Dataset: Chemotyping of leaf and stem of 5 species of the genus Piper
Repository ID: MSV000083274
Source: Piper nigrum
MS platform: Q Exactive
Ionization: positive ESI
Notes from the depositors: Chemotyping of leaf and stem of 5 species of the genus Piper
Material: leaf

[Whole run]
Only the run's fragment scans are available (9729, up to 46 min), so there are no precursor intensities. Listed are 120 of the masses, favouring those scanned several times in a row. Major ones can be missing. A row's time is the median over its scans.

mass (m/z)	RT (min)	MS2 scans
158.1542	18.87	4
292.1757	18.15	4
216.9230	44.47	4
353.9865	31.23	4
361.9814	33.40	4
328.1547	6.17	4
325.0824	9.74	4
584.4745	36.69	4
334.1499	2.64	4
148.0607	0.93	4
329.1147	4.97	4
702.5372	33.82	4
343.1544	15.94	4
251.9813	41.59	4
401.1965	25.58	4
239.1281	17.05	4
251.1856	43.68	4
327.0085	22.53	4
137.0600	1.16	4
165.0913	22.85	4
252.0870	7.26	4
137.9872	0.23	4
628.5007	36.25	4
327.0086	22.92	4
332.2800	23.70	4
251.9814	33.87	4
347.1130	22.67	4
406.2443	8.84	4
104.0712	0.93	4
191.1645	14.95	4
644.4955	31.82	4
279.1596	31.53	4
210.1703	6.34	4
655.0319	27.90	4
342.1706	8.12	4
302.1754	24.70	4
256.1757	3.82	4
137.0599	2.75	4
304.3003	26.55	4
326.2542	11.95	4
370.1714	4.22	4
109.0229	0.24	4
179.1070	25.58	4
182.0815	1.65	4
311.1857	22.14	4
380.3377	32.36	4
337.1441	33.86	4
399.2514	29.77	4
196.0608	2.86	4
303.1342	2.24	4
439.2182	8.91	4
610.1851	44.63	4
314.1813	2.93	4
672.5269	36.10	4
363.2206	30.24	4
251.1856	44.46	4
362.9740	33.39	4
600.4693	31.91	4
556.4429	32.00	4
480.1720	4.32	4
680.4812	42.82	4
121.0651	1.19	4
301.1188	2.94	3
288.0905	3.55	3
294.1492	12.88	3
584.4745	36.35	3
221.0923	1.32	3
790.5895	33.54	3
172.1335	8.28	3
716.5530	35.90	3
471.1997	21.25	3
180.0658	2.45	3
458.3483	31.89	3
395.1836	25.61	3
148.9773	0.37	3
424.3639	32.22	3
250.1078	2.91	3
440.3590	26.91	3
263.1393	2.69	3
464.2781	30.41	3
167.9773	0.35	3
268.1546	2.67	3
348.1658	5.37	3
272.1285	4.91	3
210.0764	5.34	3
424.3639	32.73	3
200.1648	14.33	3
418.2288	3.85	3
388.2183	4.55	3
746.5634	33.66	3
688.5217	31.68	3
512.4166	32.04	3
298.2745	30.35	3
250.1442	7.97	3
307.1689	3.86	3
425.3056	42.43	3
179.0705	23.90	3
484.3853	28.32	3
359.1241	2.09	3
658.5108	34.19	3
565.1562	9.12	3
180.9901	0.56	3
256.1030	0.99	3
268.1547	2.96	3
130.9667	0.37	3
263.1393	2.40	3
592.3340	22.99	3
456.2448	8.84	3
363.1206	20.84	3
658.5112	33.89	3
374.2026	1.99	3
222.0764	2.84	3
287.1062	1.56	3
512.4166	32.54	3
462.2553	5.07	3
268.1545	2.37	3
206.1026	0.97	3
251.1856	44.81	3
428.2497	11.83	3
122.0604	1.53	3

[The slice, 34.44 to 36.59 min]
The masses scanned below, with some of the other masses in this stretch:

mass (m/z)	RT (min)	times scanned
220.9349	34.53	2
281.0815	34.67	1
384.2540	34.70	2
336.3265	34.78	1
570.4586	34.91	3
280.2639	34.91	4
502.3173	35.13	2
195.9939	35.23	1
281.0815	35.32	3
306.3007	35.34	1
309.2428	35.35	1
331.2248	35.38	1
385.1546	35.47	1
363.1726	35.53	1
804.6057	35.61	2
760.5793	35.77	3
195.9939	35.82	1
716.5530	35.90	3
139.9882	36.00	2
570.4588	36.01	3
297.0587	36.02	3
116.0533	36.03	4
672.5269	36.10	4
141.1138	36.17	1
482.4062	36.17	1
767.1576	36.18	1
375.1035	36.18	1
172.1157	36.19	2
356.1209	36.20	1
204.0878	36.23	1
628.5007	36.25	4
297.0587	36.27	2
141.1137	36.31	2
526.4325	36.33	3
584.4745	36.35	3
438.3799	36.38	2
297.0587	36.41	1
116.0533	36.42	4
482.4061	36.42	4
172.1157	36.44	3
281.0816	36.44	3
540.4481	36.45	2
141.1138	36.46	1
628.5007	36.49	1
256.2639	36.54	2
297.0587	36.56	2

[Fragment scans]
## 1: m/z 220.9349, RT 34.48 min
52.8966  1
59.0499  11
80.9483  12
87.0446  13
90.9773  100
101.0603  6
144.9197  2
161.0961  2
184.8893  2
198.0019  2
Not annotated.

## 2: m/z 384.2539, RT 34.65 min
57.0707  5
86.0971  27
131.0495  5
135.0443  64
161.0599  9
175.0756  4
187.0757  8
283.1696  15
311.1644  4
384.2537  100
C24H33NO3, seen as [M+H]+. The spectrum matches guineensine, CC(C)CNC(=O)C=CC=CCCCCCCC=Cc1ccc2c(c1)OCO2 (MSI level 2). Chain, branch and double-bond positions are not determined.
Fragment ions:
384.2537 C24H34NO3+ (precursor)
311.1644 C20H23O3+ (C4H11N lost)
283.1696 C19H23O2+
187.0757 C12H11O2+
175.0756 C11H11O2+
161.0599 C10H9O2+
135.0443 C8H7O2+
131.0495 C9H7O+
86.0971 C5H12N+
57.0707 C4H9+

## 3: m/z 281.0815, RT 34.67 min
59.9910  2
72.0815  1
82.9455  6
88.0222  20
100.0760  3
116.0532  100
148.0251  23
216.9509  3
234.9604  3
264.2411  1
Tentatively S-(diethylcarbamothioylsulfanyl) N,N-diethylcarbamothioate, CCN(CC)C(=O)SSC(=S)N(CC)CC or a related isomer (C10H20N2OS3, [M+H]+).
Chance of each structure for C10H20N2OS3 [M+H]+:
0.43 S-(diethylcarbamothioylsulfanyl) N,N-diethylcarbamothioate, CCN(CC)C(=O)SSC(=S)N(CC)CC
0.57 none of these
Fragment ions:
148.0251 C5H10NS2+
116.0532 C5H10NS+
88.0222 C3H6NS+

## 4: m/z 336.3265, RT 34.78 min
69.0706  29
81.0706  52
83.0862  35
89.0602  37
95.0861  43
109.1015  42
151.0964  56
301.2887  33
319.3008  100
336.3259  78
Ion formula C22H42NO+; adduct and structure open.
Fragment ions:
336.3259 C22H42NO+ (precursor)
319.3008 C22H39O+ (NH3 lost)
301.2887 C22H37+ (H2O + NH3 lost)
109.1015 C8H13+
95.0861 C7H11+
83.0862 C6H11+
81.0706 C6H9+
69.0706 C5H9+

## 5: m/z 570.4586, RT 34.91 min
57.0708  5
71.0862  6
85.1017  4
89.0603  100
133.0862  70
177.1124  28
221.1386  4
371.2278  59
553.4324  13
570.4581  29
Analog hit: Polidocanol | CCCCCCCCCCCCOCCOCCOCCOCCOCCOCCOCCOCCOCCO | [M+NH4]+ | delta -30.0106 | -CH2O. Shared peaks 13, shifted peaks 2. So [M+NH4]+ of C29H60O9. Treat the relationship as a lead only.
Fragment ions:
570.4581 C29H64NO9+ (precursor)
553.4324 C29H61O9+ (NH3 lost)
371.2278 C16H35O9+
221.1386 C10H21O5+
177.1124 C8H17O4+
133.0862 C6H13O3+
89.0603 C4H9O2+
85.1017 C6H13+
71.0862 C5H11+
57.0708 C4H9+

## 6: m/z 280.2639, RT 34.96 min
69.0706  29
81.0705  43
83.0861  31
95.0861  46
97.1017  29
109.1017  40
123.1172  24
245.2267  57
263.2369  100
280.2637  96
A weak lead: FA 18:2 amide, C18H33NO, [M+H]+.
Fragment ions:
280.2637 C18H34NO+ (precursor)
263.2369 C18H31O+ (NH3 lost)
245.2267 C18H29+ (H2O + NH3 lost)
123.1172 C9H15+
109.1017 C8H13+
97.1017 C7H13+
95.0861 C7H11+
83.0861 C6H11+
81.0705 C6H9+
69.0706 C5H9+

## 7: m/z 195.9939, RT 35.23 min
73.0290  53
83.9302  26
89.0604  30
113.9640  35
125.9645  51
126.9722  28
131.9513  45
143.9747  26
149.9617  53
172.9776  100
Likely inorganic or metal-containing ion.

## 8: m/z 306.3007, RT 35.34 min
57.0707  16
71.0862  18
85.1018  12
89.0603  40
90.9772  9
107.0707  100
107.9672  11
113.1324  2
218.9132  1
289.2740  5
Tentatively 2-(2-tridecoxyethoxy)ethanol, CCCCCCCCCCCCCOCCOCCO or a related isomer (C17H36O3, [M+NH4]+).
Fragment ions:
289.2740 C17H37O3+ (NH3 lost)
107.0707 C4H11O3+
85.1018 C6H13+
71.0862 C5H11+
57.0707 C4H9+

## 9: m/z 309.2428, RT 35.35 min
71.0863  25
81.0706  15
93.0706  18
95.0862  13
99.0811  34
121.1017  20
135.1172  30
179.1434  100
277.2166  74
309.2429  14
A weak lead: FA 18:3;O methyl ester, C19H32O3, [M+H]+.
Fragment ions:
309.2429 C19H33O3+ (precursor)
277.2166 C18H29O2+ (CH4O lost)
179.1434 C12H19O+
135.1172 C10H15+
121.1017 C9H13+
99.0811 C6H11O+
95.0862 C7H11+
93.0706 C7H9+
81.0706 C6H9+
71.0863 C5H11+

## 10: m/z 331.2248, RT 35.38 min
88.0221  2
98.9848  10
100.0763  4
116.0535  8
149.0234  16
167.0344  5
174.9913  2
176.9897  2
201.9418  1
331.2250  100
Elutes with scan 9, and the two masses fit one molecule, C19H32O3, as [M+H]+ there and [M+Na]+ here. That would make the ion C19H32NaO3+.

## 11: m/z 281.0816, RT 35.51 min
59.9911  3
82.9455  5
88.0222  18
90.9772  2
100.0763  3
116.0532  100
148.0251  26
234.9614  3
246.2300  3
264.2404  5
Tentatively S-(diethylcarbamothioylsulfanyl) N,N-diethylcarbamothioate, CCN(CC)C(=O)SSC(=S)N(CC)CC or a related isomer (C10H20N2OS3, [M+H]+).
Chance of each structure for C10H20N2OS3 [M+H]+:
0.46 S-(diethylcarbamothioylsulfanyl) N,N-diethylcarbamothioate, CCN(CC)C(=O)SSC(=S)N(CC)CC
0.54 none of these
Fragment ions:
148.0251 C5H10NS2+
116.0532 C5H10NS+
88.0222 C3H6NS+

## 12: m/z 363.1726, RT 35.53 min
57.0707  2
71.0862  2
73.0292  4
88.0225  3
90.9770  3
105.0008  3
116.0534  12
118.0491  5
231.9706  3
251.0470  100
[M+H]+ of C20H27O4P, probably 2-Ethylhexyl diphenyl phosphate, CCCCC(CC)COP(=O)(Oc1ccccc1)Oc1ccccc1. Likely class: Organic phosphoric acids and derivatives.
Chance of each structure for C20H27O4P [M+H]+:
0.84 2-Ethylhexyl diphenyl phosphate, CCCCC(CC)COP(=O)(Oc1ccccc1)Oc1ccccc1
0.04 octyl diphenyl phosphate, CCCCCCCCOP(=O)(Oc1ccccc1)Oc1ccccc1
0.12 none of these
Fragment ions:
251.0470 C12H12O4P+

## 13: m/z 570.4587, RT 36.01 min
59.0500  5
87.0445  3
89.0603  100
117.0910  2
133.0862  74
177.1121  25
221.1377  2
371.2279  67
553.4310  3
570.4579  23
Likely formula C29H60O9 ([M+NH4]+, ion C29H64NO9+). Likely class: Organooxygen compounds.
Chance of each structure for C29H60O9 [M+NH4]+:
0.26 CCCCCCCCCCCC(C)OCCOCCOCCOCCOCCOCCOCCOCCO
0.14 CCCCCCCCCCCCCOCCOCCOCCOCCOCCOCCOCCOCCO
0.04 CCCCCCCCCCC(CC)OCCOCCOCCOCCOCCOCCOCCOCCO (in silico)
0.03 CCCCCCC(CCCCCC)OCCOCCOCCOCCOCCOCCOCCOCCO (in silico)
0.53 none of these
Fragment ions:
570.4579 C29H64NO9+ (precursor)
371.2279 C16H35O9+
177.1121 C8H17O4+
133.0862 C6H13O3+
89.0603 C4H9O2+
59.0500 C3H7O+

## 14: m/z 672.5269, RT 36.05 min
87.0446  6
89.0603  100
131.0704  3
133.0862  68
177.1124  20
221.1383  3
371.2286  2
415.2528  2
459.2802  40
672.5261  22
Likely formula C34H70O11 ([M+NH4]+, ion C34H74NO11+).
Chance of each structure for C34H70O11 [M+NH4]+:
0.28 CCCCCCCCCCCCCCOCCOCCOCCOCCOCCOCCOCCOCCOCCOCCO
0.05 CCCCCCCCCCCCC(C)OCCOCCOCCOCCOCCOCCOCCOCCOCCOCCO (in silico)
0.67 none of these
Fragment ions:
672.5261 C34H74NO11+ (precursor)
459.2802 C20H43O11+
177.1124 C8H17O4+
133.0862 C6H13O3+
89.0603 C4H9O2+
87.0446 C4H7O2+

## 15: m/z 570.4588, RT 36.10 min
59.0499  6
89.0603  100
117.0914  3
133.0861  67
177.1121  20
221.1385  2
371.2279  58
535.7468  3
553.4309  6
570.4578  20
Likely formula C29H60O9 ([M+NH4]+, ion C29H64NO9+). Likely class: Organooxygen compounds.
Chance of each structure for C29H60O9 [M+NH4]+:
0.26 CCCCCCCCCCCC(C)OCCOCCOCCOCCOCCOCCOCCOCCO
0.14 CCCCCCCCCCCCCOCCOCCOCCOCCOCCOCCOCCOCCO
0.04 CCCCCCCCCCC(CC)OCCOCCOCCOCCOCCOCCOCCOCCO (in silico)
0.03 CCCCCCC(CCCCCC)OCCOCCOCCOCCOCCOCCOCCOCCO (in silico)
0.53 none of these
Fragment ions:
570.4578 C29H64NO9+ (precursor)
553.4309 C29H61O9+ (NH3 lost)
371.2279 C16H35O9+
177.1121 C8H17O4+
133.0861 C6H13O3+
89.0603 C4H9O2+
59.0499 C3H7O+

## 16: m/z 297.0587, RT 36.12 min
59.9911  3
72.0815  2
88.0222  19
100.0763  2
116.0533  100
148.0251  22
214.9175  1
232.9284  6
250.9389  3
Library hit: Disulfiram; C10H20N2S4; [M+H]+; CCN(CC)C(=S)SSC(=S)N(CC)CC. (Organic nitrogen compounds / Organonitrogen compounds)

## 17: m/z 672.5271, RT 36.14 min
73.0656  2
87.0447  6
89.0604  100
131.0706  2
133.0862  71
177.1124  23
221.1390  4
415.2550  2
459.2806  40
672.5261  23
Likely formula C34H70O11 ([M+NH4]+, ion C34H74NO11+). Likely class: Organooxygen compounds.
Chance of each structure for C34H70O11 [M+NH4]+:
0.28 CCCCCCCCCCCCCCOCCOCCOCCOCCOCCOCCOCCOCCOCCOCCO
0.05 CCCCCCCCCCCCC(C)OCCOCCOCCOCCOCCOCCOCCOCCOCCOCCO (in silico)
0.67 none of these
Fragment ions:
672.5261 C34H74NO11+ (precursor)
459.2806 C20H43O11+
177.1124 C8H17O4+
133.0862 C6H13O3+
89.0604 C4H9O2+
87.0447 C4H7O2+

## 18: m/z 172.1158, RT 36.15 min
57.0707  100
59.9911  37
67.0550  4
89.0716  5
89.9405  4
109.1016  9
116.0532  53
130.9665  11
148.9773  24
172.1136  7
Likely formula C9H17NS ([M+H]+, ion C9H18NS+).
Chance of each structure for C9H17NS [M+H]+:
0.12 1-isothiocyanato-2,4,4-trimethylpentane, CC(CN=C=S)CC(C)(C)C
0.11 1-isothiocyanatooctane, CCCCCCCCN=C=S
0.09 CC(C)CCCCCN=C=S (in silico)
0.03 1-isothiocyanato-2-methylheptane, CCCCCC(C)CN=C=S
0.65 none of these
Fragment ions:
116.0532 C5H10NS+ (C4H8 lost)
109.1016 C8H13+ (CH5NS lost)
59.9911 CH2NS+
57.0707 C4H9+

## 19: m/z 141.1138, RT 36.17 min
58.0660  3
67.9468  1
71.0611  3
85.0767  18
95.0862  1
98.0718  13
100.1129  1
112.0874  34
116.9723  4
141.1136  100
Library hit: Methenamine; C6H12N4; [M+H]+; C1N2CN3CN1CN(C2)C3. Class: Triazinanes.
Fragment ions:
141.1136 C6H13N4+ (precursor)
112.0874 C5H10N3+ (CH3N lost)
98.0718 C4H8N3+ (C2H5N lost)
85.0767 C4H9N2+ (C2H4N2 lost)
71.0611 C3H7N2+ (C3H6N2 lost)
58.0660 C3H8N+ (C3H5N3 lost)

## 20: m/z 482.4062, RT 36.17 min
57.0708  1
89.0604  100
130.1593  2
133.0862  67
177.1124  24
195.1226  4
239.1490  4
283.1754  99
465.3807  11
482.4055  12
Likely formula C25H52O7 ([M+NH4]+, ion C25H56NO7+).
Chance of each structure for C25H52O7 [M+NH4]+:
0.28 CCCCCCCCCCCCCOCCOCCOCCOCCOCCOCCO
0.06 CCCCCCCCCCCC(C)OCCOCCOCCOCCOCCOCCO (in silico)
0.66 none of these
Fragment ions:
482.4055 C25H56NO7+ (precursor)
465.3807 C25H53O7+ (NH3 lost)
283.1754 C12H27O7+
195.1226 C8H19O5+

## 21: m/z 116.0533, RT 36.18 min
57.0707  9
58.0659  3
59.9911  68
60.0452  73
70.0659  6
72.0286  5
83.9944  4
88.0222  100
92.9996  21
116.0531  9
Ion formula C5H10NS+; adduct and structure open. May be an in-source fragment.
Fragment ions:
116.0531 C5H10NS+ (precursor)
88.0222 C3H6NS+ (C2H4 lost)
70.0659 C4H8N+ (CH2S lost)
59.9911 CH2NS+ (C4H8 lost)
57.0707 C4H9+ (CHNS lost)

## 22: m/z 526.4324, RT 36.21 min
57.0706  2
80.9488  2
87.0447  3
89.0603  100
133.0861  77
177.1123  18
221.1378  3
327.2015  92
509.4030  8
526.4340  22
Likely formula C27H56O8 ([M+NH4]+, ion C27H60NO8+). Likely class: Organooxygen compounds.
Chance of each structure for C27H56O8 [M+NH4]+:
0.19 CCCCCCCCCCCCCOCCOCCOCCOCCOCCOCCOCCO
0.10 CCCCCCCCCCCC(C)OCCOCCOCCOCCOCCOCCOCCO (in silico)
0.71 none of these
Fragment ions:
526.4340 C27H60NO8+ (precursor)
327.2015 C14H31O8+

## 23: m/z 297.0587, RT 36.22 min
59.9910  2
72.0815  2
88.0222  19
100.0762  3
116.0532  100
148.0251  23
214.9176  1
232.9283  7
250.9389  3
[M+H]+, C10H20N2S4, CCN(CC)C(=S)SSC(=S)N(CC)CC, Disulfiram [level 2]. (Organic nitrogen compounds / Organonitrogen compounds)

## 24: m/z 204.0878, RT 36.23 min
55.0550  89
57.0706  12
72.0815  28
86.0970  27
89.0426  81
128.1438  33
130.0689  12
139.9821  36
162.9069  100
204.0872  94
Ion formula C9H18NS2+; adduct and structure open.
Fragment ions:
204.0872 C9H18NS2+ (precursor)
130.0689 C6H12NS+ (C3H6S lost)
128.1438 C8H18N+ (CS2 lost)
89.0426 C4H9S+
86.0970 C5H12N+
72.0815 C4H10N+
57.0706 C4H9+
55.0550 C4H7+

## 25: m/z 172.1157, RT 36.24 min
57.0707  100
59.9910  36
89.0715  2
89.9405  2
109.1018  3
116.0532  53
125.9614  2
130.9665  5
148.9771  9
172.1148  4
Likely formula C9H17NS ([M+H]+, ion C9H18NS+).
Chance of each structure for C9H17NS [M+H]+:
0.12 1-isothiocyanato-2,4,4-trimethylpentane, CC(CN=C=S)CC(C)(C)C
0.11 1-isothiocyanatooctane, CCCCCCCCN=C=S
0.09 CC(C)CCCCCN=C=S (in silico)
0.03 1-isothiocyanato-2-methylheptane, CCCCCC(C)CN=C=S
0.65 none of these
Fragment ions:
172.1148 C9H18NS+ (precursor)
116.0532 C5H10NS+ (C4H8 lost)
59.9910 CH2NS+
57.0707 C4H9+

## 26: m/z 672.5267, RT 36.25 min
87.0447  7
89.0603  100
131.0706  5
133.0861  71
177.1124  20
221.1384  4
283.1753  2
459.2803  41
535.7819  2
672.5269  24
Likely formula C34H70O11 ([M+NH4]+, ion C34H74NO11+). Likely class: Organooxygen compounds.
Chance of each structure for C34H70O11 [M+NH4]+:
0.28 CCCCCCCCCCCCCCOCCOCCOCCOCCOCCOCCOCCOCCOCCOCCO
0.05 CCCCCCCCCCCCC(C)OCCOCCOCCOCCOCCOCCOCCOCCOCCOCCO (in silico)
0.67 none of these
Fragment ions:
672.5269 C34H74NO11+ (precursor)
459.2803 C20H43O11+
221.1384 C10H21O5+
177.1124 C8H17O4+
133.0861 C6H13O3+
131.0706 C6H11O3+
89.0603 C4H9O2+
87.0447 C4H7O2+

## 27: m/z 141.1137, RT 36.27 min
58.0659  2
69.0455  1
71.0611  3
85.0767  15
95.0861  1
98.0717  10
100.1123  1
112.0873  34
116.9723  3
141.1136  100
[M+H]+ of Methenamine (C6H12N4); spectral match. C1N2CN3CN1CN(C2)C3.
Fragment ions:
141.1136 C6H13N4+ (precursor)
112.0873 C5H10N3+ (CH3N lost)
98.0717 C4H8N3+ (C2H5N lost)
85.0767 C4H9N2+ (C2H4N2 lost)
71.0611 C3H7N2+ (C3H6N2 lost)
58.0659 C3H8N+ (C3H5N3 lost)

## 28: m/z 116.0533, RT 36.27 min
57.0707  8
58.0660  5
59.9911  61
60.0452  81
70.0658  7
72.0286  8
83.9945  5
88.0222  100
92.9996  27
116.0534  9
Ion formula C5H10NS+; adduct and structure open. May be an in-source fragment.
Fragment ions:
116.0534 C5H10NS+ (precursor)
88.0222 C3H6NS+ (C2H4 lost)
70.0658 C4H8N+ (CH2S lost)
59.9911 CH2NS+ (C4H8 lost)
58.0660 C3H8N+ (C2H2S lost)
57.0707 C4H9+ (CHNS lost)

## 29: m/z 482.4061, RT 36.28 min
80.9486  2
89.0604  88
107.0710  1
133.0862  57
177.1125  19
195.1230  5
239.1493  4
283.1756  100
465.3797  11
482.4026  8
Likely formula C25H52O7 ([M+NH4]+, ion C25H56NO7+). Likely class: Organooxygen compounds.
Chance of each structure for C25H52O7 [M+NH4]+:
0.28 CCCCCCCCCCCCCOCCOCCOCCOCCOCCOCCO
0.06 CCCCCCCCCCCC(C)OCCOCCOCCOCCOCCOCCO (in silico)
0.66 none of these
Fragment ions:
482.4026 C25H56NO7+ (precursor)
465.3797 C25H53O7+ (NH3 lost)
283.1756 C12H27O7+
195.1230 C8H19O5+

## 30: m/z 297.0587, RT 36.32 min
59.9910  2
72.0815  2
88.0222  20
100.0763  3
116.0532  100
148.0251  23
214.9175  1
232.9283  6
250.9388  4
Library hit: Disulfiram; C10H20N2S4; [M+H]+; CCN(CC)C(=S)SSC(=S)N(CC)CC. Belongs to Organic nitrogen compounds > Organonitrogen compounds.

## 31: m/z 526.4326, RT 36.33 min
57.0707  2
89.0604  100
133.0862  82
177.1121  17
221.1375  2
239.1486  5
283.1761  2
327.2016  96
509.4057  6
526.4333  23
Likely formula C27H56O8 ([M+NH4]+, ion C27H60NO8+). Likely class: Organooxygen compounds.
Chance of each structure for C27H56O8 [M+NH4]+:
0.19 CCCCCCCCCCCCCOCCOCCOCCOCCOCCOCCOCCO
0.10 CCCCCCCCCCCC(C)OCCOCCOCCOCCOCCOCCOCCO (in silico)
0.71 none of these
Fragment ions:
526.4333 C27H60NO8+ (precursor)
509.4057 C27H57O8+ (NH3 lost)
327.2016 C14H31O8+
239.1486 C10H23O6+

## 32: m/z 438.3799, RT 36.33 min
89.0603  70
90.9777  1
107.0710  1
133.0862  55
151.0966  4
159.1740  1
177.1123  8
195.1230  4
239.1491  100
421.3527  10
Likely formula C23H48O6 ([M+NH4]+, ion C23H52NO6+). Likely class: Organooxygen compounds.
Chance of each structure for C23H48O6 [M+NH4]+:
0.20 2-[2-[2-[2-(2-tridecoxyethoxy)ethoxy]ethoxy]ethoxy]ethanol, CCCCCCCCCCCCCOCCOCCOCCOCCOCCO
0.11 CCCCCCCCCCCC(C)OCCOCCOCCOCCOCCO (in silico)
0.69 none of these
Fragment ions:
421.3527 C23H49O6+ (NH3 lost)
239.1491 C10H23O6+
195.1230 C8H19O5+
151.0966 C6H15O4+

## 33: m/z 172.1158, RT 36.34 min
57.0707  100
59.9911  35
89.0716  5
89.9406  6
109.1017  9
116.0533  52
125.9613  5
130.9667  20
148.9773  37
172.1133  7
Likely formula C9H17NS ([M+H]+, ion C9H18NS+).
Chance of each structure for C9H17NS [M+H]+:
0.12 1-isothiocyanato-2,4,4-trimethylpentane, CC(CN=C=S)CC(C)(C)C
0.11 1-isothiocyanatooctane, CCCCCCCCN=C=S
0.09 CC(C)CCCCCN=C=S (in silico)
0.03 1-isothiocyanato-2-methylheptane, CCCCCC(C)CN=C=S
0.65 none of these
Fragment ions:
116.0533 C5H10NS+ (C4H8 lost)
109.1017 C8H13+ (CH5NS lost)
59.9911 CH2NS+
57.0707 C4H9+

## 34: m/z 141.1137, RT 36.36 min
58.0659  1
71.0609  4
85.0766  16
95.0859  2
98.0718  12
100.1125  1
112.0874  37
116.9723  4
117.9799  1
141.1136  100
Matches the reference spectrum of Methenamine. Formula C6H12N4, ion [M+H]+, structure C1N2CN3CN1CN(C3)C2.
Fragment ions:
141.1136 C6H13N4+ (precursor)
112.0874 C5H10N3+ (CH3N lost)
98.0718 C4H8N3+ (C2H5N lost)
85.0766 C4H9N2+ (C2H4N2 lost)
71.0609 C3H7N2+ (C3H6N2 lost)
58.0659 C3H8N+ (C3H5N3 lost)

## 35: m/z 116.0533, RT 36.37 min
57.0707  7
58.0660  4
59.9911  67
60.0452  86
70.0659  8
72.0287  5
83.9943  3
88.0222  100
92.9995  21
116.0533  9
Ion formula C5H10NS+; adduct and structure open. May be an in-source fragment.
Fragment ions:
116.0533 C5H10NS+ (precursor)
88.0222 C3H6NS+ (C2H4 lost)
70.0659 C4H8N+ (CH2S lost)
59.9911 CH2NS+ (C4H8 lost)
57.0707 C4H9+ (CHNS lost)

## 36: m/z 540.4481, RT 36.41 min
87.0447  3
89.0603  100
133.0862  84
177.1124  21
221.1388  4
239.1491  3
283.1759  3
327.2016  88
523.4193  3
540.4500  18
Likely formula C28H58O8 ([M+NH4]+, ion C28H62NO8+). Likely class: Organooxygen compounds.
Chance of each structure for C28H58O8 [M+NH4]+:
0.59 CCCCCCCCCCCCCCOCCOCCOCCOCCOCCOCCOCCO
0.41 none of these
Fragment ions:
540.4500 C28H62NO8+ (precursor)
327.2016 C14H31O8+

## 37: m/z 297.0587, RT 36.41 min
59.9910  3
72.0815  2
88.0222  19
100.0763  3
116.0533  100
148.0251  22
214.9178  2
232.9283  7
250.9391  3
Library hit: Disulfiram; C10H20N2S4; [M+H]+; C(=S)(SSC(=S)N(CC)CC)N(CC)CC.

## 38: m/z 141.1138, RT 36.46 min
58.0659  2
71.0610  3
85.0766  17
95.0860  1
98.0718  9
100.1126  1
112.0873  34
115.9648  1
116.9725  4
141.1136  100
Putatively Methenamine (C6H12N4, [M+H]+): C1N2CN3CN1CN(C2)C3.
Fragment ions:
141.1136 C6H13N4+ (precursor)
112.0873 C5H10N3+ (CH3N lost)
98.0718 C4H8N3+ (C2H5N lost)
85.0766 C4H9N2+ (C2H4N2 lost)
71.0610 C3H7N2+ (C3H6N2 lost)
58.0659 C3H8N+ (C3H5N3 lost)

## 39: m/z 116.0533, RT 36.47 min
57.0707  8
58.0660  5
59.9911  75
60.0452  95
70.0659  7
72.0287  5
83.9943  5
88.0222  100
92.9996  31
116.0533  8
Ion formula C5H10NS+; adduct and structure open. May be an in-source fragment.
Fragment ions:
116.0533 C5H10NS+ (precursor)
88.0222 C3H6NS+ (C2H4 lost)
70.0659 C4H8N+ (CH2S lost)
59.9911 CH2NS+ (C4H8 lost)
58.0660 C3H8N+ (C2H2S lost)
57.0707 C4H9+ (CHNS lost)

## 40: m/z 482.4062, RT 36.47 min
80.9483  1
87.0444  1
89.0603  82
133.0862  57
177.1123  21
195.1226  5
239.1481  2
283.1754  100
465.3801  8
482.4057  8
Likely formula C25H52O7 ([M+NH4]+, ion C25H56NO7+). Likely class: Organooxygen compounds.
Chance of each structure for C25H52O7 [M+NH4]+:
0.28 CCCCCCCCCCCCCOCCOCCOCCOCCOCCOCCO
0.06 CCCCCCCCCCCC(C)OCCOCCOCCOCCOCCOCCO (in silico)
0.66 none of these
Fragment ions:
482.4057 C25H56NO7+ (precursor)
465.3801 C25H53O7+ (NH3 lost)
283.1754 C12H27O7+
195.1226 C8H19O5+

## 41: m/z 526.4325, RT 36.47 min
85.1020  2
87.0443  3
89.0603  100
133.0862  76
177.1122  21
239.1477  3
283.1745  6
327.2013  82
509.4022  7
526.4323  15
Likely formula C27H56O8 ([M+NH4]+, ion C27H60NO8+).
Chance of each structure for C27H56O8 [M+NH4]+:
0.19 CCCCCCCCCCCCCOCCOCCOCCOCCOCCOCCOCCO
0.10 CCCCCCCCCCCC(C)OCCOCCOCCOCCOCCOCCOCCO (in silico)
0.71 none of these
Fragment ions:
526.4323 C27H60NO8+ (precursor)
327.2013 C14H31O8+

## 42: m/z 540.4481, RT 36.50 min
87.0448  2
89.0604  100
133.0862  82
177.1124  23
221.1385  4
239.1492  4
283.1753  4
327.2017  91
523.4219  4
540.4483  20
Likely formula C28H58O8 ([M+NH4]+, ion C28H62NO8+).
Chance of each structure for C28H58O8 [M+NH4]+:
0.59 CCCCCCCCCCCCCCOCCOCCOCCOCCOCCOCCOCCO
0.41 none of these
Fragment ions:
540.4483 C28H62NO8+ (precursor)
523.4219 C28H59O8+ (NH3 lost)
327.2017 C14H31O8+
283.1753 C12H27O7+
239.1492 C10H23O6+

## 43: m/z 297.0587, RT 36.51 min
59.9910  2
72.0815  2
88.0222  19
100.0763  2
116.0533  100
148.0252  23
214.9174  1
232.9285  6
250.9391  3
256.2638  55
[M+H]+ of C10H20N2S4. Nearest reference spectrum Disulfiram, CCN(CC)C(=S)SSC(=S)N(CC)CC; the fit is partial, so an isomer is as likely.

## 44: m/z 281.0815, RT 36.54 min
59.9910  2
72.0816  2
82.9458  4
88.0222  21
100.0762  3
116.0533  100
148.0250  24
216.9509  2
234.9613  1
Tentatively S-(diethylcarbamothioylsulfanyl) N,N-diethylcarbamothioate, CCN(CC)C(=O)SSC(=S)N(CC)CC or a related isomer (C10H20N2OS3, [M+H]+).
Chance of each structure for C10H20N2OS3 [M+H]+:
0.47 S-(diethylcarbamothioylsulfanyl) N,N-diethylcarbamothioate, CCN(CC)C(=O)SSC(=S)N(CC)CC
0.53 none of these
Fragment ions:
148.0250 C5H10NS2+
116.0533 C5H10NS+
88.0222 C3H6NS+

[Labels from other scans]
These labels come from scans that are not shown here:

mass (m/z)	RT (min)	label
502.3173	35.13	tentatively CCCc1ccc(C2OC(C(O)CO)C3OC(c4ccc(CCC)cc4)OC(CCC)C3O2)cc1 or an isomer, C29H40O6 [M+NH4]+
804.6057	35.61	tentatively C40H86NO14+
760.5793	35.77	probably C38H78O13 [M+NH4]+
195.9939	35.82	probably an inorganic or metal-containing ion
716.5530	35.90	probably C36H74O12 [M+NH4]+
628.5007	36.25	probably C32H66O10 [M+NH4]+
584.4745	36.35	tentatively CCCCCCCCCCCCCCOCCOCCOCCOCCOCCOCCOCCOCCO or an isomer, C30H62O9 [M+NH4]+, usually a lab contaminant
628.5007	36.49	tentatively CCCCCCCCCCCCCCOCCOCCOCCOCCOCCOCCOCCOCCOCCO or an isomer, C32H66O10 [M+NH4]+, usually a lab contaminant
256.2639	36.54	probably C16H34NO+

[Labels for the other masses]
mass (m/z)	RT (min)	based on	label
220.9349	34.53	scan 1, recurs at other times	unlabelled (perhaps background, or a peak's tail)
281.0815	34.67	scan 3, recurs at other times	tentatively S-(diethylcarbamothioylsulfanyl) N,N-diethylcarbamothioate or an isomer, C10H20N2OS3 [M+H]+, usually a lab contaminant (perhaps background, or a peak's tail)
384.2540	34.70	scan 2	putatively guineensine or an isomer, C24H33NO3 [M+H]+
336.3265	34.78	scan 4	C22H42NO+
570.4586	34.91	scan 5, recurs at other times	probably C29H60O9 [M+NH4]+ (perhaps background, or a peak's tail)
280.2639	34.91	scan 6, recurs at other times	tentatively FA 18:2 amide, C18H33NO [M+H]+ (perhaps background, or a peak's tail)
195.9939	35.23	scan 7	probably an inorganic or metal-containing ion
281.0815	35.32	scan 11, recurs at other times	tentatively S-(diethylcarbamothioylsulfanyl) N,N-diethylcarbamothioate or an isomer, C10H20N2OS3 [M+H]+, usually a lab contaminant (perhaps background, or a peak's tail)
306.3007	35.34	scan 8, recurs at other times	tentatively 2-(2-tridecoxyethoxy)ethanol or an isomer, C17H36O3 [M+NH4]+, usually a lab contaminant (perhaps background, or a peak's tail)
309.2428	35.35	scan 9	tentatively FA 18:3;O methyl ester, C19H32O3 [M+H]+
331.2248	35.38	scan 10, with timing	probably [M+Na]+ of the molecule that gives 309.2428 (tentatively FA 18:3;O methyl ester)
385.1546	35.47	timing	probably [M+Na]+ of the molecule that gives 363.1726 (likely 2-Ethylhexyl diphenyl phosphate), usually a lab contaminant
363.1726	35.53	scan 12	likely 2-Ethylhexyl diphenyl phosphate, C20H27O4P [M+H]+, usually a lab contaminant
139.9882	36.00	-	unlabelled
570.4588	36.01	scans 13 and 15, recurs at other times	probably C29H60O9 [M+NH4]+ (perhaps background, or a peak's tail)
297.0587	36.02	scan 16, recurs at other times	putatively Disulfiram, C10H20N2S4 [M+H]+ (perhaps background, or a peak's tail)
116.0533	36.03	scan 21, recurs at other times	C5H10NS+ (perhaps background, or a peak's tail)
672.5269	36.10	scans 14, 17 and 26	probably C34H70O11 [M+NH4]+
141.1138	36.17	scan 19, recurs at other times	putatively Methenamine, C6H12N4 [M+H]+, usually a lab contaminant (perhaps background, or a peak's tail)
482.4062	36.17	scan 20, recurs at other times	probably C25H52O7 [M+NH4]+ (perhaps background, or a peak's tail)
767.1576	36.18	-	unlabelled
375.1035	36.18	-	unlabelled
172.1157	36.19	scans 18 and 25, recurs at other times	probably C9H17NS [M+H]+ (perhaps background, or a peak's tail)
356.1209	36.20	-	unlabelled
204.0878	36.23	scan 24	C9H18NS2+
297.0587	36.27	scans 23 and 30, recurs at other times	putatively Disulfiram, C10H20N2S4 [M+H]+ (perhaps background, or a peak's tail)
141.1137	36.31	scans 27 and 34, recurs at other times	putatively Methenamine, C6H12N4 [M+H]+, usually a lab contaminant (perhaps background, or a peak's tail)
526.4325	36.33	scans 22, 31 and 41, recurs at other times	probably C27H56O8 [M+NH4]+ (perhaps background, or a peak's tail)
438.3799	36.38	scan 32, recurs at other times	probably C23H48O6 [M+NH4]+ (perhaps background, or a peak's tail)
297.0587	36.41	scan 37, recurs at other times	putatively Disulfiram, C10H20N2S4 [M+H]+ (perhaps background, or a peak's tail)
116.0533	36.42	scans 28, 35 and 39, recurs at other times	C5H10NS+ (perhaps background, or a peak's tail)
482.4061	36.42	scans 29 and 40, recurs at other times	probably C25H52O7 [M+NH4]+ (perhaps background, or a peak's tail)
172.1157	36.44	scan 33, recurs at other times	probably C9H17NS [M+H]+ (perhaps background, or a peak's tail)
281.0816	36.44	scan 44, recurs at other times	tentatively S-(diethylcarbamothioylsulfanyl) N,N-diethylcarbamothioate or an isomer, C10H20N2OS3 [M+H]+, usually a lab contaminant (perhaps background, or a peak's tail)
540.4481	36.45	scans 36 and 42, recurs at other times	probably C28H58O8 [M+NH4]+ (perhaps background, or a peak's tail)
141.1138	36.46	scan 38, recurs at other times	putatively Methenamine, C6H12N4 [M+H]+, usually a lab contaminant (perhaps background, or a peak's tail)
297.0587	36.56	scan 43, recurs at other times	tentatively Disulfiram or an isomer, C10H20N2S4 [M+H]+ (perhaps background, or a peak's tail)

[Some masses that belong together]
- At 35.35 min, 2 masses probably come from one molecule, tentatively FA 18:3;O methyl ester (C19H32O3): 309.2428 [M+H]+ and 331.2248 [M+Na]+.
- At 35.53 min, 2 masses probably come from one molecule, likely 2-Ethylhexyl diphenyl phosphate (C20H27O4P), usually a lab contaminant: 363.1726 [M+H]+ and 385.1546 [M+Na]+.